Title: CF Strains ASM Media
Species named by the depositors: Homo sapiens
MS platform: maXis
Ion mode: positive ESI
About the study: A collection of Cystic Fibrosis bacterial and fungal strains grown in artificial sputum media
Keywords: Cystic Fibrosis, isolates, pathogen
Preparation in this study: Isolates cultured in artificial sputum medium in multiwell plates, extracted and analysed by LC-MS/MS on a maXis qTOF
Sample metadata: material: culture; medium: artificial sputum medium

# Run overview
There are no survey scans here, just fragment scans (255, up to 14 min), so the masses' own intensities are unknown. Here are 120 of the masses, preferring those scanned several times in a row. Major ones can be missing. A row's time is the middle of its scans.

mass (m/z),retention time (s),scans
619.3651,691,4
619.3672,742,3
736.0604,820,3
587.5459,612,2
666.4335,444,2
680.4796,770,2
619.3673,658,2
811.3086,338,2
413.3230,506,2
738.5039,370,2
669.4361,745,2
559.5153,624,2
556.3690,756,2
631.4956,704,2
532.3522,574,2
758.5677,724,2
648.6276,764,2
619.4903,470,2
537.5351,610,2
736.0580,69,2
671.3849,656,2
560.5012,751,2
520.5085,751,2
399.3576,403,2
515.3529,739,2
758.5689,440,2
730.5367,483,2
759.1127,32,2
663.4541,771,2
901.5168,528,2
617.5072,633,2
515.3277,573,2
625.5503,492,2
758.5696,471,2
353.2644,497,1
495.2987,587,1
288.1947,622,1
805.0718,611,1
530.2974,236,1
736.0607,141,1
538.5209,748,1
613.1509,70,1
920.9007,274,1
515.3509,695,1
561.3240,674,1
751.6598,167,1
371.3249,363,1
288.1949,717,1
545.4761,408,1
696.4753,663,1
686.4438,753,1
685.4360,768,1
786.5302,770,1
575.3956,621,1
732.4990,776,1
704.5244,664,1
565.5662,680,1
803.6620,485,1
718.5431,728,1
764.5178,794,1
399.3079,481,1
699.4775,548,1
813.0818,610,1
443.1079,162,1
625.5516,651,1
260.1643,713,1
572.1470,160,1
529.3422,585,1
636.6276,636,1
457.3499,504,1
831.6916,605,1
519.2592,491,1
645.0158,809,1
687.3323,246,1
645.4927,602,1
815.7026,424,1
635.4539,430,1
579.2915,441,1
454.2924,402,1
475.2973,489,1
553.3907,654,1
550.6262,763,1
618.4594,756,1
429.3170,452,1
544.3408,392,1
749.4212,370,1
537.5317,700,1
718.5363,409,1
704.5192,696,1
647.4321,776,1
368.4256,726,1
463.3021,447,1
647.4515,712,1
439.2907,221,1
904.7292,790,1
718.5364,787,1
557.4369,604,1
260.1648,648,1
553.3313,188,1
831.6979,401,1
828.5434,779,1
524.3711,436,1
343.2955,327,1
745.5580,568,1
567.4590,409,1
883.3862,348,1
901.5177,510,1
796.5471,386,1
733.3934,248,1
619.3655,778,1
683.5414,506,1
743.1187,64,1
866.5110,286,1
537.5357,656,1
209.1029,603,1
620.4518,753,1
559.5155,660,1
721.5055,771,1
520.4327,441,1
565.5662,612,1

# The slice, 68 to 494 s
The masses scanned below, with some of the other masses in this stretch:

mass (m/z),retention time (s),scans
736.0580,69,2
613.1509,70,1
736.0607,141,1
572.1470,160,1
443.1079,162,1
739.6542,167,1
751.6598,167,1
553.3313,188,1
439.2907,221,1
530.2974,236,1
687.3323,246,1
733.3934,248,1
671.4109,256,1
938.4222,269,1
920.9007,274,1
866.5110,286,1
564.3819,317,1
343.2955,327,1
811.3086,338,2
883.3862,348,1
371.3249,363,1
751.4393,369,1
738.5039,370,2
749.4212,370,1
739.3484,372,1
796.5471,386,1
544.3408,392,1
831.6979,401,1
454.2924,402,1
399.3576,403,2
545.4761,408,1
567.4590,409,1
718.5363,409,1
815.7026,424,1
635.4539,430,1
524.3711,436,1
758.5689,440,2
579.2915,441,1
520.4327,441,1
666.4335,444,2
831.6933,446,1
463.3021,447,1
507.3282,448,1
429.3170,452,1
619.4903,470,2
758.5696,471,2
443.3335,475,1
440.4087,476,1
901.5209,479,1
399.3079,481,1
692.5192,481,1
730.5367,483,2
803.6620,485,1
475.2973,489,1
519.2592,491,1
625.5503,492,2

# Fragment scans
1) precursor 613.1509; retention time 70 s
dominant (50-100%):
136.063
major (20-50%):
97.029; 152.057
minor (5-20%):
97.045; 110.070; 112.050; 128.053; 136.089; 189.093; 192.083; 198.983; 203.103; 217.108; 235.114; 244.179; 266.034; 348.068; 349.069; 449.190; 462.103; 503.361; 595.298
Ion C20H26N10O11P+, likely [M+H]+ of C20H25N10O11P; structure open.
Possible structures for C20H25N10O11P [M+H]+ (probability): Nc1nc2c(ncn2C2OC(COP(=O)(O)OC3C(CO)OC(n4cnc5c(N)ncnc54)C3O)C(O)C2O)c(=O)[nH]1, p=18%; Nc1nc2c(ncn2C2OC(CO)C(O)C2OP(=O)(O)OCC2OC(n3cnc4c(N)ncnc43)C(O)C2O)c(=O)[nH]1, p=9%; Nc1nc2c(ncn2C2OC(CO)C(OP(=O)(O)OCC3OC(n4cnc5c(N)ncnc54)C(O)C3O)C2O)c(=O)[nH]1, p=7%; Nc1nc2c(ncn2C2OC(COP(=O)(O)OCC3OC(n4cnc5c(N)ncnc54)C(O)C3O)C(O)C2O)c(=O)[nH]1, p=5%; COC1OC(n2cnc3c(=O)[nH]c(N)nc32)C(O)C1OP(=O)(O)OCC1OC(n2cnc3c(N)ncnc32)C(O)C1O, p=3%; not listed, p=58%
Assigned peaks: 97.029 C5H5O2+; 112.050 C4H6N3O+; 189.093 C12H13O2+

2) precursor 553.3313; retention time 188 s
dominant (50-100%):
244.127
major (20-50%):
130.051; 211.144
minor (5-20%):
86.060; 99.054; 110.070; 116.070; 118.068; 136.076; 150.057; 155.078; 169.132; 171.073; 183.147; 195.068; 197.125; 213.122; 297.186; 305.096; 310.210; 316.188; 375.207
Ion C26H45N6O7+, likely [M+H]+ of C26H44N6O7; structure open. A better scan would help confirm this.
Possible structures for C26H44N6O7 [M+H]+ (probability): CC(C)CC(N)C(=O)N1CCCC1C(=O)NC(C(=O)N1CCCC1C(=O)NC(CCC(N)=O)C(=O)O)C(C)C, p=38%; CCC(C)C(N)C(=O)N1CCCC1C(=O)NC(C(=O)N1CCCC1C(=O)NC(CCC(N)=O)C(=O)O)C(C)C (in silico), p=5%; not listed, p=57%
Assigned peaks: 86.060 C4H8NO+; 99.054 C4H7N2O+; 116.070 C5H10NO2+; 130.051 C5H8NO3+; 136.076 C8H10NO+; 197.125 C5H17N4O4+; 211.144 C11H19N2O2+; 244.127 C5H18N5O6+; 310.210 C11H28N5O5+; 316.188 C14H26N3O5+; 375.207 C24H27N2O2+

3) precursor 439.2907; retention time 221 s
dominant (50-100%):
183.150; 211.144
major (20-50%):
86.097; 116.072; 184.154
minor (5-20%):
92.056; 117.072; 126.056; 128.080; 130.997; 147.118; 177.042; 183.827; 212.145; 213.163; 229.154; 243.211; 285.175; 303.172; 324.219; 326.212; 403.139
Low-mass fragments fit 147.118 C11H15+, 116.072 C5H10NO2+, 86.097 C5H12N+.

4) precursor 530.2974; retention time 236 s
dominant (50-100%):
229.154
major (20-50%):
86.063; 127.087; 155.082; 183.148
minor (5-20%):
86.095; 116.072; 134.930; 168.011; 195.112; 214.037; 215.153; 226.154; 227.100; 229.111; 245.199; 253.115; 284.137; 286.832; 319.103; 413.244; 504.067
Best ion formula, uncertain: C27H40N5O6+. A better scan would help confirm this.
Possible structures for C27H39N5O6 [M+H]+ (probability): CCC(C)C(NC(=O)C1CCCN1C(=O)C(Cc1ccccc1)NC(=O)C1CCCN1C(=O)CN)C(=O)O, p=13%; CC(C)CC(NC(=O)C1CCCN1C(=O)C(Cc1ccccc1)NC(=O)C1CCCN1C(=O)CN)C(=O)O, p=8%; CC=C(NC(=O)C(C)N)C(=O)NC(Cc1ccccc1)C(=O)N1CCCC1C(=O)NC(CC(C)C)C(=O)O (in silico), p=3%; not listed, p=76%
Assigned peaks: 127.087 C6H11N2O+; 155.082 C7H11N2O2+; 195.112 C10H15N2O2+; 215.153 C14H19N2+; 226.154 C11H20N3O2+; 227.100 C5H15N4O6+; 229.154 C11H21N2O3+; 253.115 C7H17N4O6+; 319.103 C14H15N4O5+; 413.244 C24H33N2O4+

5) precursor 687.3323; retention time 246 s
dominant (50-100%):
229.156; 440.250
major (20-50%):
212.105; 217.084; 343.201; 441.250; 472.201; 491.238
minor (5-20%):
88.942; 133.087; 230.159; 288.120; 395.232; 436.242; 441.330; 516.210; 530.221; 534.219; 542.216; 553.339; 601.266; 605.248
Unassigned.

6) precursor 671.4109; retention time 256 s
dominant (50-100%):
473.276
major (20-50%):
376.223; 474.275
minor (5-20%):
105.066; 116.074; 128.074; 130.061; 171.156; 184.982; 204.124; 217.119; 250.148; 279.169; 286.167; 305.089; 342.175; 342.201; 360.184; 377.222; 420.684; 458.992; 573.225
Best ion formula, uncertain: C35H55N6O7+. A better scan would help confirm this.
Assigned peaks: 105.066 C3H9N2O2+; 130.061 C4H8N3O2+; 279.169 C15H23N2O3+; 305.089 C13H13N4O5+; 342.175 C14H24N5O5+; 360.184 C21H22N5O+; 376.223 C20H30N3O4+; 377.222 C24H29N2O2+; 473.276 C25H37N4O5+

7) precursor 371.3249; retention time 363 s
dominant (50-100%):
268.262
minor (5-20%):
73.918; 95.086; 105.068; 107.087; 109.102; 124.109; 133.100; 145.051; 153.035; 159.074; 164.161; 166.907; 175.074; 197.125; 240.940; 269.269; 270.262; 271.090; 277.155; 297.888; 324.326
Composition C21H43N2O3+; not identified further. A better scan would help confirm this.

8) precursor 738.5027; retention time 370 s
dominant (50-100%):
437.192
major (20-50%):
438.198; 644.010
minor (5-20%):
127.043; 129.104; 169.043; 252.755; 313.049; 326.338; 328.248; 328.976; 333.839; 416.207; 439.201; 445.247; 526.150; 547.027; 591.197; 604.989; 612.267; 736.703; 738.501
Best ion formula, uncertain: C41H73NO8P+. A better scan would help confirm this. Much of the strong signal is not assigned to this ion.

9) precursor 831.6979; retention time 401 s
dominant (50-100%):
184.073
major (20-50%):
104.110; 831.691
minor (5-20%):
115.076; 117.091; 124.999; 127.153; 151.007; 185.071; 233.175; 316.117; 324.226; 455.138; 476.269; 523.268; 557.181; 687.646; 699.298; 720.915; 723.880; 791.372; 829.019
A weak lead: SM 42:1;O3, C47H95N2O7P, [M+H]+.
Assigned peaks: 115.076 C6H11O2+; 117.091 C6H13O2+; 184.073 C5H15NO4P+; 233.175 C12H25O4+; 831.691 precursor

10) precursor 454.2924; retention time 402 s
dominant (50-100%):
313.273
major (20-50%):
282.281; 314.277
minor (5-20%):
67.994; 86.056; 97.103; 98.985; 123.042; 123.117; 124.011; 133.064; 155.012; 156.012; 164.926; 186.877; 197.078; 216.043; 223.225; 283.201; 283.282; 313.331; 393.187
Composition C21H45NO7P+; not identified further.

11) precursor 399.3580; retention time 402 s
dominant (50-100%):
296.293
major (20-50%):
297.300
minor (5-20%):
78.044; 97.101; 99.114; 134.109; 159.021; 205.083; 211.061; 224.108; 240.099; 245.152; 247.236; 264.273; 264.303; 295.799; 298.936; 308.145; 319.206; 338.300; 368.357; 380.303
Ion C23H47N2O3+, likely [M+H]+ of C23H46N2O3; structure open.

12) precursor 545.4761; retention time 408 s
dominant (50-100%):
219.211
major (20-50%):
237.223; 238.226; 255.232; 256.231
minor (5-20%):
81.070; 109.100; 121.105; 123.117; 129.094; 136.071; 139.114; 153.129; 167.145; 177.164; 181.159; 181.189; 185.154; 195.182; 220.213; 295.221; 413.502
Low-mass fragments fit 167.145 C11H19O+, 123.117 C9H15+, 81.070 C6H9+.

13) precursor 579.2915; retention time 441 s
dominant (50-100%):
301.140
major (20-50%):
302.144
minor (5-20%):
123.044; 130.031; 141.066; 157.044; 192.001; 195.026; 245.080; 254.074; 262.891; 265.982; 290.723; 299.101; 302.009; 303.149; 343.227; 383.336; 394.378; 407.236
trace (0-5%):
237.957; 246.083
Best ion formula, uncertain: C32H44NaO8+. A better scan would help confirm this.
Assigned peaks: 123.044 C7H7O2+; 195.026 C7H8NaO5+; 301.140 C16H22NaO4+; 407.236 C30H31O+

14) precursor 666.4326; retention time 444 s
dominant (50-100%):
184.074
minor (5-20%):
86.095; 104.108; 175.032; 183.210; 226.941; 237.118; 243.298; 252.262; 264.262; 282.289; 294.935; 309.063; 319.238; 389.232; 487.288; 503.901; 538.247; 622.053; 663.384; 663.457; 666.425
Best ion formula, uncertain: C33H65NO10P+.
Assigned peaks: 104.108 C5H14NO+; 183.210 C13H27+; 184.074 C5H15NO4P+; 319.238 C17H36O3P+; 389.232 C16H38O8P+

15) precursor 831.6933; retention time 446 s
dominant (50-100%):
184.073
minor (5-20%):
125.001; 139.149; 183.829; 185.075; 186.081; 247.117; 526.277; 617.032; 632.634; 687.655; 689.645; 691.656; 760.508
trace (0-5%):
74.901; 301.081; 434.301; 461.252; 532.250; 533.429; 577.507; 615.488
Best ion formula, uncertain: C47H96N2O7P+.
Assigned peaks: 125.001 C2H6O4P+; 139.149 C10H19+; 184.073 C5H15NO4P+; 434.301 C22H45NO5P+; 615.488 C34H68N2O5P+; 632.634 C42H82NO2+

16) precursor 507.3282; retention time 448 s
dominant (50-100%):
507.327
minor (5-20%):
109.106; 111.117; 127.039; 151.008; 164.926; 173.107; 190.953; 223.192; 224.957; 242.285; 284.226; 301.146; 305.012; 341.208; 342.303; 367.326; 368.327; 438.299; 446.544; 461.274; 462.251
Best ion formula, uncertain: C27H48NaO7+. This ion alone may not settle the call.

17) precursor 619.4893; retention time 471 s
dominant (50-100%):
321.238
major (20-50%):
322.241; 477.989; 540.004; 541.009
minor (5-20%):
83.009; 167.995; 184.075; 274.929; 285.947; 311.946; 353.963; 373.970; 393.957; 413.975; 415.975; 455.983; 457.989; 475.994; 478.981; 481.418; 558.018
Best ion formula, uncertain: C36H68NaO6+. A better scan would help confirm this. Much of the strong signal is not assigned to this ion.

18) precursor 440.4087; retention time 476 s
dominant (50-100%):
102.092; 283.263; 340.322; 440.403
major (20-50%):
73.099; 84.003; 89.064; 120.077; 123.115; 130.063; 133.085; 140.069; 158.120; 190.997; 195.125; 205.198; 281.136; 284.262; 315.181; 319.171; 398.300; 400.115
Low-mass fragments fit 102.092 C5H12NO+.

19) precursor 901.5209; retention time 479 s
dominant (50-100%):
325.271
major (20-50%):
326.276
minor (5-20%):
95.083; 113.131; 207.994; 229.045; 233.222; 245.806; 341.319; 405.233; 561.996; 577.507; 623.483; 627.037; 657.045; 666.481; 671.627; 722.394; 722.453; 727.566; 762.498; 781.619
Low-mass fragments fit 113.131 C8H17+.

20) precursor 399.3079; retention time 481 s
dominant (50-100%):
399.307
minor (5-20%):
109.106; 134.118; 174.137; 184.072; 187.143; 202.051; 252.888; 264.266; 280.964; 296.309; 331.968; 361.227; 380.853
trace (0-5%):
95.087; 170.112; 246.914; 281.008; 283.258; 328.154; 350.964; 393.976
Low-mass fragments fit 134.118 C6H16NO2+, 95.087 C7H11+.

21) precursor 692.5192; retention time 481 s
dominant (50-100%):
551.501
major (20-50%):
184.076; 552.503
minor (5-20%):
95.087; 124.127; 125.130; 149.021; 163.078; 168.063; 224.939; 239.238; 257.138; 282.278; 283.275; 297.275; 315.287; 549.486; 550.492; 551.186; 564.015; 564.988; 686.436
Best ion formula, uncertain: C37H75NO8P+.
Assigned peaks: 184.076 C12H10NO+; 239.238 C16H31O+; 257.138 C13H21O5+; 282.278 C18H36NO+; 549.486 C35H65O4+; 550.492 C31H69NO4P+; 551.501 C35H67O4+

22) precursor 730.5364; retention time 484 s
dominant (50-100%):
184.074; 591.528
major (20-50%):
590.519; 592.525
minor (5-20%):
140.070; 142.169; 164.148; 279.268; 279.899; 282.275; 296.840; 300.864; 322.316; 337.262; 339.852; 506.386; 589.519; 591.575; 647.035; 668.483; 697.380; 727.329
Best ion formula, uncertain: C40H77NO8P+.
Assigned peaks: 140.070 C7H10NO2+; 279.268 C19H35O+; 506.386 C30H52NO5+; 589.519 C38H69O4+; 591.575 C39H75O3+

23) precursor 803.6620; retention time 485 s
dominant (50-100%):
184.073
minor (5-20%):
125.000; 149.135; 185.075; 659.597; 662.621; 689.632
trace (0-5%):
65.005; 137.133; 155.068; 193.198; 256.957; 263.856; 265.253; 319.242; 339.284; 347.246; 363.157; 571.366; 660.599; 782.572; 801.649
Probably SM 40:1;O3, C45H91N2O7P, as [M+H]+.
Assigned peaks: 184.073 C5H15NO4P+; 662.621 C39H85NO4P+

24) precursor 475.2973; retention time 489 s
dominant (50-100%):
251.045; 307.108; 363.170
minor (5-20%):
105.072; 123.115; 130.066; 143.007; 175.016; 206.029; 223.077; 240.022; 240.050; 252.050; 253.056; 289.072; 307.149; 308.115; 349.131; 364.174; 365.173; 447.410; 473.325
Best ion formula, uncertain: C28H44O4P+.
Possible structures for C28H43O4P [M+H]+ (probability): CC(C)(C)CC(C)(C)c1ccc(OP(=O)(O)Oc2ccc(C(C)(C)CC(C)(C)C)cc2)cc1, p=37%; bis(2,4-ditert-butylphenyl) hydrogen phosphate, CC(C)(C)c1ccc(OP(=O)(O)Oc2ccc(C(C)(C)C)cc2C(C)(C)C)c(C(C)(C)C)c1, p=11%; bis(4-tert-butylphenyl) 2-ethylhexyl phosphate, CCCCC(CC)COP(=O)(Oc1ccc(C(C)(C)C)cc1)Oc1ccc(C(C)(C)C)cc1, p=8%; CC(C)(C)CC(C)(C)c1ccccc1OP(=O)(O)Oc1ccccc1C(C)(C)CC(C)(C)C, p=4%; bis(4-octylphenyl) hydrogen phosphate, CCCCCCCCc1ccc(OP(=O)(O)Oc2ccc(CCCCCCCC)cc2)cc1, p=3%; not listed, p=37%
Assigned peaks: 251.045 C12H12O4P+; 307.108 C16H20O4P+; 363.170 C20H28O4P+

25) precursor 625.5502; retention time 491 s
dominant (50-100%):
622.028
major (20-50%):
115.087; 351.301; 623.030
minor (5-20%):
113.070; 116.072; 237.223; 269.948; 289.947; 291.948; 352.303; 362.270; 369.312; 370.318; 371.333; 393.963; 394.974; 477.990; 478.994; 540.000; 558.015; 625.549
Best ion formula, uncertain: C37H73N2O5+. Much of the strong signal is not assigned to this ion.

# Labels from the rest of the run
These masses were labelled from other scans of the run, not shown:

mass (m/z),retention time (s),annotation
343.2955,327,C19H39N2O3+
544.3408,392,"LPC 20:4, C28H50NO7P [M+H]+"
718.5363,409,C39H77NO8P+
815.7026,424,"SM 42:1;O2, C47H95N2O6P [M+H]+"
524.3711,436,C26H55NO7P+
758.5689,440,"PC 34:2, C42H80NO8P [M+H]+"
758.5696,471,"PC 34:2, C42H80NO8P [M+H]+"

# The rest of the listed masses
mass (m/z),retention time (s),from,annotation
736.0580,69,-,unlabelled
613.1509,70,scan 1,probably C20H25N10O11P [M+H]+
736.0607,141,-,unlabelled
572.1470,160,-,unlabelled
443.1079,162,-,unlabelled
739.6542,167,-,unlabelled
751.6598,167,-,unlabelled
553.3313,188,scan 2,probably C26H44N6O7 [M+H]+
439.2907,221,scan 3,unlabelled
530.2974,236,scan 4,tentatively C27H40N5O6+
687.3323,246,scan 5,unlabelled
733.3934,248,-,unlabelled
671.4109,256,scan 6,tentatively C35H55N6O7+
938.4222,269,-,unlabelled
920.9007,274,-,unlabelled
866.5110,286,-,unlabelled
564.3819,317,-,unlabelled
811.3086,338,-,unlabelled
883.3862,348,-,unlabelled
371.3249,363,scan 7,probably C21H43N2O3+
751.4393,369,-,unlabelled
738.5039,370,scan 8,tentatively C41H73NO8P+ (the spectrum may be mixed)
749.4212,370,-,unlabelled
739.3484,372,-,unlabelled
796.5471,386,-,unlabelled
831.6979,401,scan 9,"tentatively SM 42:1;O3, C47H95N2O7P [M+H]+"
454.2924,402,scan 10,probably C21H45NO7P+
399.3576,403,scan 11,probably C23H46N2O3 [M+H]+
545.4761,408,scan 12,unlabelled
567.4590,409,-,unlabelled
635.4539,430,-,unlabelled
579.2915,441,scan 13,tentatively C32H44NaO8+
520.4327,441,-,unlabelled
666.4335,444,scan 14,tentatively C33H65NO10P+
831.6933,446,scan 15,tentatively C47H96N2O7P+
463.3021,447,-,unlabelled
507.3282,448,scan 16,tentatively C27H48NaO7+
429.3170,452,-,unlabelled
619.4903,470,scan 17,tentatively C36H68NaO6+ (the spectrum may be mixed)
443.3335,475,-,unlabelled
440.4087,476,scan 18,unlabelled
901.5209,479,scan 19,unlabelled
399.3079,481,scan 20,unlabelled
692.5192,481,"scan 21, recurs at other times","tentatively C37H75NO8P+ (perhaps background, or a peak's tail)"
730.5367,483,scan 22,tentatively C40H77NO8P+
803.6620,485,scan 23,"likely SM 40:1;O3, C45H91N2O7P [M+H]+"
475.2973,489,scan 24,tentatively C28H44O4P+
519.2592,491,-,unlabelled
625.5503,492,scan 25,tentatively C37H73N2O5+ (the spectrum may be mixed)